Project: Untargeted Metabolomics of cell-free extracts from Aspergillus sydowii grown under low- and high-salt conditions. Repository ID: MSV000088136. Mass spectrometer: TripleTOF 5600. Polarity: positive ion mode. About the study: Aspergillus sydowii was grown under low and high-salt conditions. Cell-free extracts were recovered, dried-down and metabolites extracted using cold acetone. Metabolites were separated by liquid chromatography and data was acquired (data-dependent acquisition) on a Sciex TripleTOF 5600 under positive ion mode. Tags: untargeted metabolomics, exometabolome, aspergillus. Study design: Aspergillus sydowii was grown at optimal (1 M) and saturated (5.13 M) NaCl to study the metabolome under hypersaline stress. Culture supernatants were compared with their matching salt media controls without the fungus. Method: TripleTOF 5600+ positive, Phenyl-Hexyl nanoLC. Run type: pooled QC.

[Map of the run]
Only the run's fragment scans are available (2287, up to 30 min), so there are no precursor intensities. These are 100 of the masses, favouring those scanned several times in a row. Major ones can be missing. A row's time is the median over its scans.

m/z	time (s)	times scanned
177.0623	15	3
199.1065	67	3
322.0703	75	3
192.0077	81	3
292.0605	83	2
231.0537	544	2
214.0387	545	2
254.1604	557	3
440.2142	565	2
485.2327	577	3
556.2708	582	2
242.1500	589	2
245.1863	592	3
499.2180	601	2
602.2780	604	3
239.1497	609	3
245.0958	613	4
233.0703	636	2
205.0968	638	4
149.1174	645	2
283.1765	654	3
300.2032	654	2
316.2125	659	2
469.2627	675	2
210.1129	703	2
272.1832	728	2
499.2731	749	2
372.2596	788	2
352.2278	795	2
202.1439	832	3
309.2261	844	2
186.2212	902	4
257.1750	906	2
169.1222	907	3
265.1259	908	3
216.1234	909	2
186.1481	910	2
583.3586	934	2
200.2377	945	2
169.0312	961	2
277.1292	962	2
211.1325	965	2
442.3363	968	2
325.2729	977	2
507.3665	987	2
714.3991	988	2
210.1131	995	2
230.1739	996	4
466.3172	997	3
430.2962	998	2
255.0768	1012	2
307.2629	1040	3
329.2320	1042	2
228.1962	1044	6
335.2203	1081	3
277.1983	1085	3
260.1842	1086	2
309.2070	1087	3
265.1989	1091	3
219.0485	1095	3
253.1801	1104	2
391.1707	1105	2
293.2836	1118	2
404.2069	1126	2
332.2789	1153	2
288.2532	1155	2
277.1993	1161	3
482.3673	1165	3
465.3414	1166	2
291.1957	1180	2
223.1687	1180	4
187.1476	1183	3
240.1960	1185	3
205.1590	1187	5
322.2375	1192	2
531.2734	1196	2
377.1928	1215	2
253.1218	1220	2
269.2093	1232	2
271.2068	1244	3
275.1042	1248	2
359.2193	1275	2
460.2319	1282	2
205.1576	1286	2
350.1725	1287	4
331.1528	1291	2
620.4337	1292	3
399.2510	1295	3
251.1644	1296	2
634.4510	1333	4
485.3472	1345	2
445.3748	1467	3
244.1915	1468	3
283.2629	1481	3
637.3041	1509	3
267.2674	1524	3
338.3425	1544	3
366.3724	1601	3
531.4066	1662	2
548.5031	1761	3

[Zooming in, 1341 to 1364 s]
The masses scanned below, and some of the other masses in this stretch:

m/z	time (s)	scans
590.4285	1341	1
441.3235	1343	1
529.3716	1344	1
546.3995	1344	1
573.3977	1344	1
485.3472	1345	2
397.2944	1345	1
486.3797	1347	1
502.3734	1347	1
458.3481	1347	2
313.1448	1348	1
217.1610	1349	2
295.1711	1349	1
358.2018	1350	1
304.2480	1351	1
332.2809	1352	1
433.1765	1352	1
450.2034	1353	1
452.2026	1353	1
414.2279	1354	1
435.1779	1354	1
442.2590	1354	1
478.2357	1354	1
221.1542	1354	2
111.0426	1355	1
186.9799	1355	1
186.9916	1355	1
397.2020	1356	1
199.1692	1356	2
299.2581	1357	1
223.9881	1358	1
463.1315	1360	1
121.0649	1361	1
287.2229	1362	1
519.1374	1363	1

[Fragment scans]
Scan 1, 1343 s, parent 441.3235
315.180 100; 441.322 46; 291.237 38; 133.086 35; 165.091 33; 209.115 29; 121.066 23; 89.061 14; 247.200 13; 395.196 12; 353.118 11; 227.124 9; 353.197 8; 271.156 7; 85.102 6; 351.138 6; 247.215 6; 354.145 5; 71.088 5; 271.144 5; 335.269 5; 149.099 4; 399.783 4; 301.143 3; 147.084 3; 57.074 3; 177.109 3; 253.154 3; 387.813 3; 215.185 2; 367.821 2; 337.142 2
[M+H]+ of C25H44O6; a weak lead is CCCCCCCCCc1ccc(OCCOCCOCCOCCOCCO)cc1 or something close to it. This scan alone may not settle the call. Estimated probability 0.50.
Chance of each structure for C25H44O6 [M+H]+: CCCCCCCCCc1ccc(OCCOCCOCCOCCOCCO)cc1: 32%; CCCCCCC(C)(C)c1ccc(OCCOCCOCCOCCOCCO)cc1: 3%; other: 65%
Peaks: 85.102 = C6H13+; 121.066 = C8H9O+; 165.091 = C10H13O2+; 271.156 = C14H23O5+ (C11H22O lost); 315.180 = C16H27O6+ (C9H18 lost); 441.322 = C25H45O6+ (precursor)

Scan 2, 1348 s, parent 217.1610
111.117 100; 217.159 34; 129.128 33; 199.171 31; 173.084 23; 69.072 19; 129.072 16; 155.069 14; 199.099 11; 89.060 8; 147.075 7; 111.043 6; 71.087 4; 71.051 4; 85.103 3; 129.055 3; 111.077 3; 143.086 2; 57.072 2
Ion formula probably C15H21O+. Estimated probability 0.79.
Peaks: 69.072 = C5H9+ (C10H12O lost); 71.087 = C5H11+ (C10H10O lost); 111.117 = C8H15+ (C7H6O lost); 129.072 = C10H9+ (C5H12O lost); 129.128 = C8H17O+ (C7H4 lost); 217.159 = C15H21O+ (precursor)

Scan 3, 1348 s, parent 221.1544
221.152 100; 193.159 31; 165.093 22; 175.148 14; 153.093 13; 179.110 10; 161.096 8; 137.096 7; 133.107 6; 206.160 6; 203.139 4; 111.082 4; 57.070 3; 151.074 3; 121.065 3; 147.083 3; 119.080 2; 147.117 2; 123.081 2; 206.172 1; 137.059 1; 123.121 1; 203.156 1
Likely formula C14H20O2 ([M+H]+, ion C14H21O2+). Estimated probability 0.94.
Chance of each structure for C14H20O2 [M+H]+: 2,6-Di-tert-butyl-1,4-benzoquinone, CC(C)(C)C1=CC(=O)C=C(C(C)(C)C)C1=O: 15%; 3,5-Di-tert-butyl-o-benzoquinone, CC(C)(C)C1=CC(=O)C(=O)C(C(C)(C)C)=C1: 11%; CC(C)(C)C1=CC(=O)C(C(C)(C)C)=CC1=O: 5%; other: 69%
Peaks: 57.070 = C4H9+ (C10H12O2 lost); 111.082 = C7H11O+ (C7H10O lost); 121.065 = C8H9O+ (C6H12O lost); 123.081 = C8H11O+ (C6H10O lost); 137.096 = C9H13O+ (C5H8O lost); 147.117 = C11H15+ (C3H6O2 lost); 151.074 = C9H11O2+ (C5H10 lost); 153.093 = C9H13O2+ (C5H8 lost); 161.096 = C11H13O+ (C3H8O lost); 175.148 = C13H19+ (CH2O2 lost); 193.159 = C13H21O+ (CO lost); 221.152 = C14H21O2+ (precursor)

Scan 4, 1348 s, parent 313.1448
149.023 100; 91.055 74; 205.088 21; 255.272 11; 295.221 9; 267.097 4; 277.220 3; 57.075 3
Likely Benzyl butyl phthalate, CCCCOC(=O)c1ccccc1C(=O)OCc1ccccc1 or a close isomer (C19H20O4, [M+H]+). Estimated probability 0.89. Likely class: Benzene and substituted derivatives.
Peaks: 91.055 = C7H7+; 149.023 = C8H5O3+ (C11H16O lost); 205.088 = C12H13O3+ (C7H8O lost)

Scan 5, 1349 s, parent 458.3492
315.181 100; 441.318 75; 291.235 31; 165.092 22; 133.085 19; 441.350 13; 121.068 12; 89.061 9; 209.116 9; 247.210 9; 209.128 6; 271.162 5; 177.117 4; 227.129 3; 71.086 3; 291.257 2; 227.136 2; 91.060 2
Comes out with scan 1, and together they fit one molecule, C25H44O6, as [M+H]+ there and [M+NH4]+ here. That would make the ion C25H48NO6+.
Chance of each structure for C25H44O6 [M+NH4]+: CCCCCCC(C)(C)c1ccc(OCCOCCOCCOCCOCCO)cc1: 50%; CCCCCCCCCc1ccc(OCCOCCOCCOCCOCCO)cc1: 6%; CCC(C)CCC(CC)c1ccc(OCCOCCOCCOCCOCCO)cc1: 4%; CCCCCC(C)(CC)c1ccc(OCCOCCOCCOCCOCCO)cc1: 4%; other: 36%
Peaks: 165.092 = C10H13O2+; 315.181 = C16H27O6+ (C9H21N lost); 441.318 = C25H45O6+ (NH3 lost)

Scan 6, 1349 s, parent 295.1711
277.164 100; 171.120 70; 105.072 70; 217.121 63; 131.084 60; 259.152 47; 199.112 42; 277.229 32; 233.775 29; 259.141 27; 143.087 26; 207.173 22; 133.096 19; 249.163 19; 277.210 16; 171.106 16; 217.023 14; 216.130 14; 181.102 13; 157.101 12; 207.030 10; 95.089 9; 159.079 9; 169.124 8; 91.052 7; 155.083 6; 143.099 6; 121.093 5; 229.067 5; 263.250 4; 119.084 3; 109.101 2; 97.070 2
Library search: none. Candidate ion formulas, none certain: C17H27O2S+ 0.15. Neutral losses: 2 H2O to 259.152. Small ions: 133.096 C5H13N2O2+.

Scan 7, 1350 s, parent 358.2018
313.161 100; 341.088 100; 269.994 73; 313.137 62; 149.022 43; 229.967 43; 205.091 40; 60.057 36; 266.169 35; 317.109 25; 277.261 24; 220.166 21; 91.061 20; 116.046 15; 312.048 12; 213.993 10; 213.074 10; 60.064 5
Ion formula probably C21H28NO4+. This scan alone may not settle the call.

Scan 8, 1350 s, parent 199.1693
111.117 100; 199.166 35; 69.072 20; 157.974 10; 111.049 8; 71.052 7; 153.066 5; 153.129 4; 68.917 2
Ion formula C12H23O2+; adduct and structure open. This scan alone may not settle the call. Estimated probability 0.98.
Chance of each structure for C12H24O3 [M+H-H2O]+: CC(C)C(=O)OCC(C)(C)C(O)C(C)C: 15%; other: 85%
Peaks: 111.117 = C8H15+ (C4H8O2 lost)

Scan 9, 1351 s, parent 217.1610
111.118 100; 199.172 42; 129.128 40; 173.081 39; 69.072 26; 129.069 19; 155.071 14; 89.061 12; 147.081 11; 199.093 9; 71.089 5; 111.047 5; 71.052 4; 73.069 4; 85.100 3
Ion formula probably C15H21O+. Estimated probability 0.79.
Peaks: 111.118 = C8H15+ (C7H6O lost); 129.069 = C10H9+ (C5H12O lost); 129.128 = C8H17O+ (C7H4 lost); 147.081 = C10H11O+ (C5H10 lost)

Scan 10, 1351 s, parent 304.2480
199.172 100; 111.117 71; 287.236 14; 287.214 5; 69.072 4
Ion formula C16H34NO4+; adduct and structure open. Estimated probability 0.92.
Peaks: 111.117 = C8H15+ (C8H19NO4 lost); 199.172 = C12H23O2+ (C4H11NO2 lost)

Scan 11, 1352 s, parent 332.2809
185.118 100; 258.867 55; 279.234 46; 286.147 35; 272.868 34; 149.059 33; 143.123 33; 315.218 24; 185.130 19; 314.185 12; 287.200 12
Ion formula probably C18H38NO4+.

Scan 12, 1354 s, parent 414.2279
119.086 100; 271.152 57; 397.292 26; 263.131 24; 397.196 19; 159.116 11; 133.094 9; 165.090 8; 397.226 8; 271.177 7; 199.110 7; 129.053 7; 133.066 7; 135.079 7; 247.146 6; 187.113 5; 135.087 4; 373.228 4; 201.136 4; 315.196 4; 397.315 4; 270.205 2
Likely formula C24H28O5 ([M+NH4]+, ion C24H32NO5+). This scan alone may not settle the call. Estimated probability 0.82.
Peaks: 119.086 = C9H11+; 133.066 = C9H9O+; 159.116 = C12H15+; 165.090 = C10H13O2+; 187.113 = C13H15O+; 263.131 = C15H19O4+ (C9H13NO lost)

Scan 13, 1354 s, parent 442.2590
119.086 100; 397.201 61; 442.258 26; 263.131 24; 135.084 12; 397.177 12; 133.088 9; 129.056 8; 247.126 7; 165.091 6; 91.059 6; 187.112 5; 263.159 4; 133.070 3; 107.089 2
Ion formula probably C26H36NO5+. Estimated probability 0.56.
Peaks: 119.086 = C9H11+; 129.056 = C6H9O3+; 165.091 = C10H13O2+; 187.112 = C13H15O+; 397.201 = C24H29O5+ (C2H7N lost); 442.258 = C26H36NO5+ (precursor)

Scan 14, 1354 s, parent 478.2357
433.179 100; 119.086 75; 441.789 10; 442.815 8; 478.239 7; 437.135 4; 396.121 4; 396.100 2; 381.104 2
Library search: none. Formula: undetermined. Neutral losses: C2H7N to 433.179. Small ions: 119.086 C9H11+.

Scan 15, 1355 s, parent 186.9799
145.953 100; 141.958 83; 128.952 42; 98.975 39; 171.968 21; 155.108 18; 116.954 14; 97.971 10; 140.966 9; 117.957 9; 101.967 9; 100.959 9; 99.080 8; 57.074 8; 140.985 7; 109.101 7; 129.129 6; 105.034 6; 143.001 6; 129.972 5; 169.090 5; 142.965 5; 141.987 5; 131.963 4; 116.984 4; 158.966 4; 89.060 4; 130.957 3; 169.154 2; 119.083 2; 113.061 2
Likely inorganic or metal-containing ion. Estimated probability 0.80.

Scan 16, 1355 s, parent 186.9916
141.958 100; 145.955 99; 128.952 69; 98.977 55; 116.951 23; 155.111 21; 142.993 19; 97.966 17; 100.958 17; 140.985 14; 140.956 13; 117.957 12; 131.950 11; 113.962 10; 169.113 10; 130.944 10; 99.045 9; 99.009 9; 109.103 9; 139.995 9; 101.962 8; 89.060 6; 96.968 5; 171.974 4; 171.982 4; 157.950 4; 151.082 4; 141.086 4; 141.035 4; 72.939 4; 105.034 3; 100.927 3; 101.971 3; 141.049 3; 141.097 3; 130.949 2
Likely inorganic or metal-containing ion. Estimated probability 0.80.

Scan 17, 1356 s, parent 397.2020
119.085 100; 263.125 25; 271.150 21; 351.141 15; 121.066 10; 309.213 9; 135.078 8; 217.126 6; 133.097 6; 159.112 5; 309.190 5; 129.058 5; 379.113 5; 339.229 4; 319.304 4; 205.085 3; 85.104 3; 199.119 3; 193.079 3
Elutes with scan 12, and the two masses fit one molecule, C24H28O5, as [M+NH4]+ there and [M+H]+ here. The ion is then C24H29O5+.
Peaks: 119.085 = C9H11+; 121.066 = C8H9O+; 271.150 = C21H19+

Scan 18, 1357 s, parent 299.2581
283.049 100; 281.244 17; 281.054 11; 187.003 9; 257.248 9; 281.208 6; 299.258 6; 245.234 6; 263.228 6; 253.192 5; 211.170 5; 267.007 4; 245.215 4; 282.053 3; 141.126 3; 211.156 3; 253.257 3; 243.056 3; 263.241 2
Ion formula C18H35O3+; adduct and structure open. This scan alone may not settle the call. Much of the strong signal is not assigned to this ion.

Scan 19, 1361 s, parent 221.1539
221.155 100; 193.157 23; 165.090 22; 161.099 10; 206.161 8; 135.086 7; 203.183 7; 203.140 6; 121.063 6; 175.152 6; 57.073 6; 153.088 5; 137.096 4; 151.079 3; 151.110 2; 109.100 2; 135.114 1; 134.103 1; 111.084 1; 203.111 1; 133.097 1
Ion formula probably C14H21O2+. This scan alone may not settle the call.

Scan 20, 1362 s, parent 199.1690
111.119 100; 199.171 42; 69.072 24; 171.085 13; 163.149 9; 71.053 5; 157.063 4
Ion formula C12H23O2+; adduct and structure open. Estimated probability 0.92.
Peaks: 111.119 = C8H15+ (C4H8O2 lost); 163.149 = C12H19+ (2 H2O lost); 199.171 = C12H23O2+ (precursor)

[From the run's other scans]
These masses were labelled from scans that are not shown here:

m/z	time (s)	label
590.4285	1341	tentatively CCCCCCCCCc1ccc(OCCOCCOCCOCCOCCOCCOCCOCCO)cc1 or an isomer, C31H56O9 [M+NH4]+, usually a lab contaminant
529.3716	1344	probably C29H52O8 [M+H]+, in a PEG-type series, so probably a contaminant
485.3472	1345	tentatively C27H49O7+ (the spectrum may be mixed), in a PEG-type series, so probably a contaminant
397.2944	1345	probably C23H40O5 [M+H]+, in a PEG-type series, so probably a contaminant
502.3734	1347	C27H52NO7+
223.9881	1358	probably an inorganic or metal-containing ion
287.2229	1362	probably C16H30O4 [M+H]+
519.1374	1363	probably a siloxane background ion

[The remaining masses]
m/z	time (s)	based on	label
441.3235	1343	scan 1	tentatively CCCCCCCCCc1ccc(OCCOCCOCCOCCOCCO)cc1 or an isomer, C25H44O6 [M+H]+, usually a lab contaminant
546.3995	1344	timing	probably [M+NH4]+ of the molecule that gives 529.3716 (C29H52O8), in a PEG-type series, so probably a contaminant
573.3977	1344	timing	probably [M+H]+ of the molecule that gives 590.4285 (tentatively CCCCCCCCCc1ccc(OCCOCCOCCOCCOCCOCCOCCOCCO)cc1 or an isomer), usually a lab contaminant
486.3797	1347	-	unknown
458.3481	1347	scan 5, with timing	probably [M+NH4]+ of the molecule that gives 441.3235 (tentatively CCCCCCCCCc1ccc(OCCOCCOCCOCCOCCO)cc1 or an isomer), usually a lab contaminant
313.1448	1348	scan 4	likely Benzyl butyl phthalate or an isomer, C19H20O4 [M+H]+, usually a lab contaminant
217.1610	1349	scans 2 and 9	tentatively C15H21O+
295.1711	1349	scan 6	unknown
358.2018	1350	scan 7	tentatively C21H28NO4+
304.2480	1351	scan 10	C16H34NO4+
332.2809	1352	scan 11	tentatively C18H38NO4+
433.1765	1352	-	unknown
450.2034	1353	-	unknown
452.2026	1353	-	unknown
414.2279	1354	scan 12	probably C24H28O5 [M+NH4]+
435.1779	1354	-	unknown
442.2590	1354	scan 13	tentatively C26H36NO5+
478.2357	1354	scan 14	unknown
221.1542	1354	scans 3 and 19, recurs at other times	probably C14H20O2 [M+H]+ (perhaps background, or a peak's tail)
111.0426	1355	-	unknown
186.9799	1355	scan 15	probably an inorganic or metal-containing ion
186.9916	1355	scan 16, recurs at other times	probably an inorganic or metal-containing ion (perhaps background, or a peak's tail)
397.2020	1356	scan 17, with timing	probably [M+H]+ of the molecule that gives 414.2279 (C24H28O5)
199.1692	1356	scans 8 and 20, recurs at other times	probably C12H23O2+ (perhaps background, or a peak's tail)
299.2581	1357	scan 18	probably C18H35O3+ (the spectrum may be mixed)
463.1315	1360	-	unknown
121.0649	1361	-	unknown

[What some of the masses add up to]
- At 1341 s, 2 masses probably come from one molecule, tentatively CCCCCCCCCc1ccc(OCCOCCOCCOCCOCCOCCOCCOCCO)cc1 or an isomer (C31H56O9), usually a lab contaminant: 590.4285 [M+NH4]+ and 573.3977 [M+H]+.
- At 1343 s, 2 masses probably come from one molecule, tentatively CCCCCCCCCc1ccc(OCCOCCOCCOCCOCCO)cc1 or an isomer (C25H44O6), usually a lab contaminant: 441.3235 [M+H]+ and 458.3481 [M+NH4]+.
- At 1344 s, 2 masses probably come from one molecule, C29H52O8, in a PEG-type series, so probably a contaminant: 529.3716 [M+H]+ and 546.3995 [M+NH4]+.
- At 1354 s, 2 masses probably come from one molecule, C24H28O5: 414.2279 [M+NH4]+ and 397.2020 [M+H]+.